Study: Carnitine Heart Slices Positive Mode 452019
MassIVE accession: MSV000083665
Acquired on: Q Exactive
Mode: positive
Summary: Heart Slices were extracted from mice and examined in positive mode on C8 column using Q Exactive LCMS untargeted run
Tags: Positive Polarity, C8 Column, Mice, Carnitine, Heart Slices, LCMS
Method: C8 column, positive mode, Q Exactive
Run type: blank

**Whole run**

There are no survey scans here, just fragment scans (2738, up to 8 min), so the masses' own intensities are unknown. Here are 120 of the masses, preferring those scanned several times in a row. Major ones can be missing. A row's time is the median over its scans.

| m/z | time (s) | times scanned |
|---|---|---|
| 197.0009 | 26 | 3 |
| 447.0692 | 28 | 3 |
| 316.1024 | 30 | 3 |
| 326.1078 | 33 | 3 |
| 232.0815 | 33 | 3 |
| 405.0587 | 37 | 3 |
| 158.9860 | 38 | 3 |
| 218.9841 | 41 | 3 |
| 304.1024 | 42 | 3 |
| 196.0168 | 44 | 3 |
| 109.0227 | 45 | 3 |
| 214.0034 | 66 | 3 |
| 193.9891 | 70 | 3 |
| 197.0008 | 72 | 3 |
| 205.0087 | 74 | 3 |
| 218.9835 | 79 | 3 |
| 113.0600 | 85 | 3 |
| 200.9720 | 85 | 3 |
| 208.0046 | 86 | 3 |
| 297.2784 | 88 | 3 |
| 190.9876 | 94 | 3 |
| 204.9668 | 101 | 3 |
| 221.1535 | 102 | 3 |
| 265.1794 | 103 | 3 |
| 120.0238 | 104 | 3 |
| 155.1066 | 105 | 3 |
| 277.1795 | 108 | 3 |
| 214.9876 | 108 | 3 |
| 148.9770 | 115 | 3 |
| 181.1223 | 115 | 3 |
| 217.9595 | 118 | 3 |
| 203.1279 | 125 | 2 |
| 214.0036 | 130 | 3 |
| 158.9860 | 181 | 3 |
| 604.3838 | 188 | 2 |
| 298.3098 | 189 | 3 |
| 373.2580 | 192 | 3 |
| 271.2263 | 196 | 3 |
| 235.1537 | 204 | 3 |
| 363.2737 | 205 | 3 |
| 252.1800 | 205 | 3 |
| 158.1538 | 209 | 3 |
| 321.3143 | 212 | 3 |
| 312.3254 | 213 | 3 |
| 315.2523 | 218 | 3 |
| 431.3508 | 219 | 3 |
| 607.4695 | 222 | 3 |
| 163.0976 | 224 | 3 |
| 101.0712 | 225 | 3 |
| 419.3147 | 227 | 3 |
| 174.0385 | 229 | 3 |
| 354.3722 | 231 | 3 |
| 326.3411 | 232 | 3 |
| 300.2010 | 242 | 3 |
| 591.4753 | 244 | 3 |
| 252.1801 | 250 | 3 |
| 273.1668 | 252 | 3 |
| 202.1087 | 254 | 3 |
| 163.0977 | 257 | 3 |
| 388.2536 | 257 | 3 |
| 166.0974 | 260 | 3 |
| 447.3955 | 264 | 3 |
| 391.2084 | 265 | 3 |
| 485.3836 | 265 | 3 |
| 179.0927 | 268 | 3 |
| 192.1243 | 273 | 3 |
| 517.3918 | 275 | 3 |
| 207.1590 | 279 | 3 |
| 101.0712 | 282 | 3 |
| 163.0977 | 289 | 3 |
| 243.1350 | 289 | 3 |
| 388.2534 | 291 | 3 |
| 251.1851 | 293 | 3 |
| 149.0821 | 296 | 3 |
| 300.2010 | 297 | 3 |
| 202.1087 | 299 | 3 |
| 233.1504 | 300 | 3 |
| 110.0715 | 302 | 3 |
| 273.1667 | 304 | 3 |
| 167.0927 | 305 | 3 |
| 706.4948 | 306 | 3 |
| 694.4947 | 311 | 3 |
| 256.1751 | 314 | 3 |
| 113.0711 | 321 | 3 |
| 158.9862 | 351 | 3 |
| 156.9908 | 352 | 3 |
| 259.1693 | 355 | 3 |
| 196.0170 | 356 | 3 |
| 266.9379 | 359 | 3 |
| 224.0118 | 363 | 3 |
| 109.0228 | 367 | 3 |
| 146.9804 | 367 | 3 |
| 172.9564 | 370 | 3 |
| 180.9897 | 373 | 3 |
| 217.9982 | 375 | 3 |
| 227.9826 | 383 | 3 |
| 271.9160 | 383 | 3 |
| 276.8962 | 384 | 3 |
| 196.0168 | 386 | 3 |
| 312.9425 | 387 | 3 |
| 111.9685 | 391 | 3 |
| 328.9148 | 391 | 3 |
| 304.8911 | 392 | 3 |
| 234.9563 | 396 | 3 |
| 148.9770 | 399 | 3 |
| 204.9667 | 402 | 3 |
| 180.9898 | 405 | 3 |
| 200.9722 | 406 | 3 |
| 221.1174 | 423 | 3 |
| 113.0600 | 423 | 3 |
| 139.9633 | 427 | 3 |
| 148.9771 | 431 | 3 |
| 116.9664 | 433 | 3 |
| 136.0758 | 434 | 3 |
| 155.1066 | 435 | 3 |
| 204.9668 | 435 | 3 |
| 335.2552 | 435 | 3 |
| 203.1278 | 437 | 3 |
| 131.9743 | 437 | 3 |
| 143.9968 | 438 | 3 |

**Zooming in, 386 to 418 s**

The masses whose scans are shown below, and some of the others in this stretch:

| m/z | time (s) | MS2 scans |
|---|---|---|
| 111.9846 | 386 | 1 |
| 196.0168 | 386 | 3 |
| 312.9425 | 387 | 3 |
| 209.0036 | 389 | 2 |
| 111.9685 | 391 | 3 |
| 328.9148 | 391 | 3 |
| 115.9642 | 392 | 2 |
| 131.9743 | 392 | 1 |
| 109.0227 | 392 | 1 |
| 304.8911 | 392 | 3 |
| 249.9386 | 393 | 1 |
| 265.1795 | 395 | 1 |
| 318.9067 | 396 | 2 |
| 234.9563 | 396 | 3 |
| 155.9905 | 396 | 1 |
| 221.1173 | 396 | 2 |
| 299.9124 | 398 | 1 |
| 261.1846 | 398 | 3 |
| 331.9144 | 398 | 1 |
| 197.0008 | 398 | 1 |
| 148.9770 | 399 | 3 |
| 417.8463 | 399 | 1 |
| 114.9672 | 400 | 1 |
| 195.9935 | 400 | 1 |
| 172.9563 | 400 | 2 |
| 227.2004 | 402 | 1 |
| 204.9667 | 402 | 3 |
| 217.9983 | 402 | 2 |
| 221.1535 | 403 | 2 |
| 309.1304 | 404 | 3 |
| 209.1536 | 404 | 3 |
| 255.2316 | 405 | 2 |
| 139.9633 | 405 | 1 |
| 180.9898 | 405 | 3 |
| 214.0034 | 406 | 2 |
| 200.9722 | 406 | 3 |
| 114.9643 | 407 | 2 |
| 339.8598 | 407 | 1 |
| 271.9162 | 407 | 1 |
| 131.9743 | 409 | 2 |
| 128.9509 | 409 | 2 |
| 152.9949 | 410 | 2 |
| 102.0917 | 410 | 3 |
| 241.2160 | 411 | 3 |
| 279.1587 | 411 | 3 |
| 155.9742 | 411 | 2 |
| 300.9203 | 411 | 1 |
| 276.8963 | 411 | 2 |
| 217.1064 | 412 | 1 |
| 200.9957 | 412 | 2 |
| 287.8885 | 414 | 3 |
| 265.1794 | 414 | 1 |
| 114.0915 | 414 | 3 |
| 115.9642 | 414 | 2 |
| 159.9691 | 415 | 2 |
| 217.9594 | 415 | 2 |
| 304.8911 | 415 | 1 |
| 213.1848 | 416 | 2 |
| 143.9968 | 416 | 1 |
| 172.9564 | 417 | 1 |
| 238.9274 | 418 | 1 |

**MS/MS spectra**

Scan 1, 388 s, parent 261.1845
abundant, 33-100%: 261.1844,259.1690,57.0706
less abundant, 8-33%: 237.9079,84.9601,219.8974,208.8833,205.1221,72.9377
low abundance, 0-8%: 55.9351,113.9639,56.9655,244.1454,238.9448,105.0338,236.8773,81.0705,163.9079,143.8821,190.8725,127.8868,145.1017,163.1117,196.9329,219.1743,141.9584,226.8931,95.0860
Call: Neutral losses: C4H8 to 205.1221. Fragment formulas: 205.1221 C13H17O2+, 105.0338 C7H5O+, 81.0705 C6H9+, 57.0706 C4H9+. Ion formula probably C17H25O2+.

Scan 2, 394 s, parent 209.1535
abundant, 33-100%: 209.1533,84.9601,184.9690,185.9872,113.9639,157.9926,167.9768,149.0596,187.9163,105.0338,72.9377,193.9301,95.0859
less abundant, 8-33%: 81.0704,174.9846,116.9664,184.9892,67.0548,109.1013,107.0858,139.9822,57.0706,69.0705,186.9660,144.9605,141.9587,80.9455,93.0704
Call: Ion formula probably C13H21O2+. This scan alone may not settle the call. Some main peaks are unassigned, so the spectrum may be mixed.

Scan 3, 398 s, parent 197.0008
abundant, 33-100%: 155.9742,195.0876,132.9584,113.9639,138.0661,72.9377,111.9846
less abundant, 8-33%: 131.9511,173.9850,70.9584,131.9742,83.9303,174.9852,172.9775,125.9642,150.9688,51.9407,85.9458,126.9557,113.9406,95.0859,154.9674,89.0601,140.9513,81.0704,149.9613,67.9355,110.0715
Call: No confident formula. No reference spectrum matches.

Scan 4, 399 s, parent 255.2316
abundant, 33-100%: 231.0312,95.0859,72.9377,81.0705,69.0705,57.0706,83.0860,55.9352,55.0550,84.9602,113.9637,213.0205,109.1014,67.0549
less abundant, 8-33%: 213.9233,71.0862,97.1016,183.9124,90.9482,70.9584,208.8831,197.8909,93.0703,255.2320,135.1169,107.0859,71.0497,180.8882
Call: The ion is C16H31O2+.

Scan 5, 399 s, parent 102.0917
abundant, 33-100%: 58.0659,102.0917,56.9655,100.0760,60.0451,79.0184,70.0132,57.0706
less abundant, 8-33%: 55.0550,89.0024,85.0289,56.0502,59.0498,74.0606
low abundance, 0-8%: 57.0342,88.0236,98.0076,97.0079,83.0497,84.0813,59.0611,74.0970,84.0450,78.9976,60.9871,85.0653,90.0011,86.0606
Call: Neutral losses: C2H4 to 74.0606, C3H6 to 60.0451, CH3NO to 57.0706, C2H6O to 56.0502. Peaks explained: 60.0451 C2H6NO+, 58.0659 C3H8N+, 57.0706 C4H9+. The ion is C5H12NO+.

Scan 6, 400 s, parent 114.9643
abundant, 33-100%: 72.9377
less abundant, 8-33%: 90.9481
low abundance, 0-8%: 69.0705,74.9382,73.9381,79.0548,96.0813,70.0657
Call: Likely inorganic or metal-containing ion. Confidence 0.80.

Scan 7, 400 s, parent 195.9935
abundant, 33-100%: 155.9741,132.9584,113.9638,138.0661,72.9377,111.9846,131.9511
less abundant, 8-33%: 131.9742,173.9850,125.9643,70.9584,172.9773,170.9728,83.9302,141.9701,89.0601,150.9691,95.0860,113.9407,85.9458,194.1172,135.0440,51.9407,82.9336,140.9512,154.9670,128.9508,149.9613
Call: Likely inorganic or metal-containing ion. Confidence 0.80.

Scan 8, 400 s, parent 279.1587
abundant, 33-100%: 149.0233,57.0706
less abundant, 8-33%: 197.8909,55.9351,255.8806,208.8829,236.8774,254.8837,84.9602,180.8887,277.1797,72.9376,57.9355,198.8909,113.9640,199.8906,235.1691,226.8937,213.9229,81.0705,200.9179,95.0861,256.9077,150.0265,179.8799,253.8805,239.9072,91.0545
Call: Neutral losses: CO2 to 235.1691. Ion C16H23O4+, likely [M+H]+ of C16H22O4; structure open. Some main peaks are unassigned, so the spectrum may be mixed.

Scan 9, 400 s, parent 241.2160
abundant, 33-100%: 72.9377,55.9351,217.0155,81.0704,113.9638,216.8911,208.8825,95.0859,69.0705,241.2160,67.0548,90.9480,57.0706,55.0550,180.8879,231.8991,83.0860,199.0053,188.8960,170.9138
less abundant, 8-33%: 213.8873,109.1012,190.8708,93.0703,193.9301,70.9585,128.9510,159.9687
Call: Ion C15H29O2+, likely [M+H]+ of C15H28O2; structure open. Some main peaks are unassigned, so the spectrum may be mixed.

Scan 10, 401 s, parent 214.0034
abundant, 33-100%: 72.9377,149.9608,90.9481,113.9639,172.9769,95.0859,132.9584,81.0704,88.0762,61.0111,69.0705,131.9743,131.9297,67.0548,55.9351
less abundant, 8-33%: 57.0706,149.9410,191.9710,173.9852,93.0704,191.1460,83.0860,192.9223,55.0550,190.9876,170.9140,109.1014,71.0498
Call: Likely iron adduct ion: FeC6H10N2O3+. Confidence 0.84.

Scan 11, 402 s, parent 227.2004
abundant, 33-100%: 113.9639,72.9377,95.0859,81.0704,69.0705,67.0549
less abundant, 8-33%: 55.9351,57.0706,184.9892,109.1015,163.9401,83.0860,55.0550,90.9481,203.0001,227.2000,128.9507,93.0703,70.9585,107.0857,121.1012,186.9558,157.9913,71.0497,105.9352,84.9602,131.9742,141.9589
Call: Fragment formulas: 95.0859 C7H11+, 81.0704 C6H9+. Ion C14H27O2+, likely [M+H]+ of C14H26O2; structure open. Some main peaks are unassigned, so the spectrum may be mixed.

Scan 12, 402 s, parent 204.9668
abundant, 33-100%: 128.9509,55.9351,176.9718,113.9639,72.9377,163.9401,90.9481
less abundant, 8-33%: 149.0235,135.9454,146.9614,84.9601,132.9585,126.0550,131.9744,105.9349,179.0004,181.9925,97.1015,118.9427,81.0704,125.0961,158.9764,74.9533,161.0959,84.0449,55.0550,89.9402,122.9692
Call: Likely inorganic or metal-containing ion. Confidence 0.80.

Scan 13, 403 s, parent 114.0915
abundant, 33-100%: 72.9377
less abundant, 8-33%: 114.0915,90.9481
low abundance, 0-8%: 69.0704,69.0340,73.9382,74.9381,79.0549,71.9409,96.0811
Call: Ion formula probably C6H12NO+. Some main peaks are unassigned, so the spectrum may be mixed.

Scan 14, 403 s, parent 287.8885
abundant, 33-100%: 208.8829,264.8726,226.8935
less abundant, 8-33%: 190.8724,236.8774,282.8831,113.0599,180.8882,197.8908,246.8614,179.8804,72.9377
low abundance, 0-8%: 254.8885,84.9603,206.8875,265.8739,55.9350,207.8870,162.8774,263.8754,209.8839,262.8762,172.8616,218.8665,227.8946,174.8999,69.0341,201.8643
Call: Likely inorganic or metal-containing ion. Confidence 0.80.

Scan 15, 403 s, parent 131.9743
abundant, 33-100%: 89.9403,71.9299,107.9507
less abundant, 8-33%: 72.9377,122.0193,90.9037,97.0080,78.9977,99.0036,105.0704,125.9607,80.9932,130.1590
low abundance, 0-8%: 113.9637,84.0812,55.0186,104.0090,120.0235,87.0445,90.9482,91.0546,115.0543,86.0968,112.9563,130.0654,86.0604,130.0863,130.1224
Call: Likely inorganic or metal-containing ion. Confidence 0.80.

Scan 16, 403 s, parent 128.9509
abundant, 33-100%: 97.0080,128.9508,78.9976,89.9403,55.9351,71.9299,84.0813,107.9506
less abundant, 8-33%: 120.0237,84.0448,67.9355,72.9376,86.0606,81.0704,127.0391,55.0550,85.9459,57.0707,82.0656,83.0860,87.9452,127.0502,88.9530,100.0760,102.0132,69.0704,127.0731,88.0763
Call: Neutral losses: HNCO to 85.9459. No confident formula. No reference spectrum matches.

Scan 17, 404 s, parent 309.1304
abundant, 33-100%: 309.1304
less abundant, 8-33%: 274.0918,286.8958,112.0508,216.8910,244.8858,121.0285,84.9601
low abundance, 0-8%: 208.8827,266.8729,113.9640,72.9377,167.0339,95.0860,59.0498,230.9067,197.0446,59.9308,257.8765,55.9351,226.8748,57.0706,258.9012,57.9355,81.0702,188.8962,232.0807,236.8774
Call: By mass alone: 112.0508 C4H6N3O+, 95.0860 C7H11+, 81.0702 C6H9+, 59.0498 C3H7O+. No confident formula. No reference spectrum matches.

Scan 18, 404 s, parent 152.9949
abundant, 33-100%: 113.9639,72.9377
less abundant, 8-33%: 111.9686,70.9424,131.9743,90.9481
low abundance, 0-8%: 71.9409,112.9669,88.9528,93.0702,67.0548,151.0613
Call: Likely inorganic or metal-containing ion. Confidence 0.80.

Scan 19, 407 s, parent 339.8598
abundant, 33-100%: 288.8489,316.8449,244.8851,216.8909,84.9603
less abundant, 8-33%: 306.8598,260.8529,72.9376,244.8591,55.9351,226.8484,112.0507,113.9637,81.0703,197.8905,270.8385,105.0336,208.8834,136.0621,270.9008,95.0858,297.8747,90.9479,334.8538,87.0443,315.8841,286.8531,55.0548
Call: Likely inorganic or metal-containing ion. Confidence 0.65.

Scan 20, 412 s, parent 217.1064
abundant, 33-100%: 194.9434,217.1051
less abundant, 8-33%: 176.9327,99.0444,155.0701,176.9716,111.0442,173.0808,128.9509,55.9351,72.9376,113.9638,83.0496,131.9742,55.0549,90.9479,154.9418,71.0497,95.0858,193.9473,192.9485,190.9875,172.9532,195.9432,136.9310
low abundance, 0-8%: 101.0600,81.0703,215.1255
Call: Neutral losses: C6H10O4 to 71.0497, C6H10O5 to 55.0549. By mass alone: 111.0442 C6H7O2+, 99.0444 C5H7O2+, 83.0496 C5H7O+, 71.0497 C4H7O+, 55.0549 C4H7+. No confident formula. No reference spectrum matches.

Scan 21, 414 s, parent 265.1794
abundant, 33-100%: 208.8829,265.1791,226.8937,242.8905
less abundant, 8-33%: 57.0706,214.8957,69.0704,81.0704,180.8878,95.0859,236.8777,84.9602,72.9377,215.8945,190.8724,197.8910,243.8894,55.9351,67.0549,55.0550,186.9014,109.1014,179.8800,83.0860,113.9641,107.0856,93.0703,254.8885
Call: Likely inorganic or metal-containing ion. Confidence 0.80.

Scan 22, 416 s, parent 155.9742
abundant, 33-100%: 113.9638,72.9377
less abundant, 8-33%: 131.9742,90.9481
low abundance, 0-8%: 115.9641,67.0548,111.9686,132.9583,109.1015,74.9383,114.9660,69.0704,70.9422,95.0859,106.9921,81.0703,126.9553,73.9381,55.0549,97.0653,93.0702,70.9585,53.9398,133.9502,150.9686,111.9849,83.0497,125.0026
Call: Likely inorganic or metal-containing ion. Confidence 0.80.

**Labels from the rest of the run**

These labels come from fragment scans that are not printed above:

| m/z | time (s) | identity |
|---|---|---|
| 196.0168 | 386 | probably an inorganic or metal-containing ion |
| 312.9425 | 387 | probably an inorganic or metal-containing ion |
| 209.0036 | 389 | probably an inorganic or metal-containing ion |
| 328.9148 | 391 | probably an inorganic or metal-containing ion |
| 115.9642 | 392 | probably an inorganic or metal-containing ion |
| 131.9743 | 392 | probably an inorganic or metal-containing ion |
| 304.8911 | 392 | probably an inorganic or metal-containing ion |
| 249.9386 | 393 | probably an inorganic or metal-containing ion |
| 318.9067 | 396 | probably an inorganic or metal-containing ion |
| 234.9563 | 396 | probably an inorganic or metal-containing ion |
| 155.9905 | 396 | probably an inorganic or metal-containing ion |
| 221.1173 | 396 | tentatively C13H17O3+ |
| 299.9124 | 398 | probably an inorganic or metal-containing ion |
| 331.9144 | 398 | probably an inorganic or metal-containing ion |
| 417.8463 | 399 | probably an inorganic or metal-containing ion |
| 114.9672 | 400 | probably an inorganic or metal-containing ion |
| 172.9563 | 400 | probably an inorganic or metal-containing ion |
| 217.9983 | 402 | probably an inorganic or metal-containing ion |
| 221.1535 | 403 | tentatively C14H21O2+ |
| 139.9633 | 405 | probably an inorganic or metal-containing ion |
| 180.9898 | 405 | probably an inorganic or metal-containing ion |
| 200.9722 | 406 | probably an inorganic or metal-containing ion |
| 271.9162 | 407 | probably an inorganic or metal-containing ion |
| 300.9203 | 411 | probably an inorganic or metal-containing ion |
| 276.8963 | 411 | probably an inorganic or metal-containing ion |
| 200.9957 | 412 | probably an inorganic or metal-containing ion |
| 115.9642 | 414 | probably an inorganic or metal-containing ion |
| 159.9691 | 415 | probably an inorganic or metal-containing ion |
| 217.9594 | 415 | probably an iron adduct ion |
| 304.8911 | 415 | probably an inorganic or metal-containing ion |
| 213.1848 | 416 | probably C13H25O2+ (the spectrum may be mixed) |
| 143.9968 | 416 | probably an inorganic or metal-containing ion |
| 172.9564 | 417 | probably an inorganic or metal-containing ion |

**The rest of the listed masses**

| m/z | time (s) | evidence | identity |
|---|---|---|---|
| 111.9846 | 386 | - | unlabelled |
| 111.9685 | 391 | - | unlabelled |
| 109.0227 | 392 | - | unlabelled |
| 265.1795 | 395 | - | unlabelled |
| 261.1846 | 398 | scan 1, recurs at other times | tentatively C17H25O2+ (perhaps background, or a peak's tail) |
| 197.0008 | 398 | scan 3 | unlabelled |
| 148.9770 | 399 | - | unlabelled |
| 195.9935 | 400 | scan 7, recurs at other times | probably an inorganic or metal-containing ion (perhaps background, or a peak's tail) |
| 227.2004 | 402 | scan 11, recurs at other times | probably C14H26O2 [M+H]+ (the spectrum may be mixed) (perhaps background, or a peak's tail) |
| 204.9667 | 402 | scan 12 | probably an inorganic or metal-containing ion |
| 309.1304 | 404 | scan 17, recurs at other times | unlabelled (perhaps background, or a peak's tail) |
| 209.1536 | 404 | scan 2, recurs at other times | tentatively C13H21O2+ (the spectrum may be mixed) (perhaps background, or a peak's tail) |
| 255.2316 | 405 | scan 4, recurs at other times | probably C16H31O2+ (perhaps background, or a peak's tail) |
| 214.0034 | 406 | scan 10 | probably an iron adduct ion |
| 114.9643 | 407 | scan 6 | probably an inorganic or metal-containing ion |
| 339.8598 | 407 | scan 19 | probably an inorganic or metal-containing ion |
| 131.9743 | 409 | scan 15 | probably an inorganic or metal-containing ion |
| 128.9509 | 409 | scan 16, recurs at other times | unlabelled (perhaps background, or a peak's tail) |
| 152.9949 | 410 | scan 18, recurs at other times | probably an inorganic or metal-containing ion (perhaps background, or a peak's tail) |
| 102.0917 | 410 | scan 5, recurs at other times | probably C5H12NO+ (perhaps background, or a peak's tail) |
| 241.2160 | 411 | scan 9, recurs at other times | probably C15H28O2 [M+H]+ (the spectrum may be mixed) (perhaps background, or a peak's tail) |
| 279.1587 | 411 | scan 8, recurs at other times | probably C16H22O4 [M+H]+ (the spectrum may be mixed) (perhaps background, or a peak's tail) |
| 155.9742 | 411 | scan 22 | probably an inorganic or metal-containing ion |
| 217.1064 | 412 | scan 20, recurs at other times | unlabelled (perhaps background, or a peak's tail) |
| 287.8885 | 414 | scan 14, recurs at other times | probably an inorganic or metal-containing ion (perhaps background, or a peak's tail) |
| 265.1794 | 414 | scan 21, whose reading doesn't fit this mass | unlabelled |
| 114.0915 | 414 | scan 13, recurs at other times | tentatively C6H12NO+ (the spectrum may be mixed) (perhaps background, or a peak's tail) |
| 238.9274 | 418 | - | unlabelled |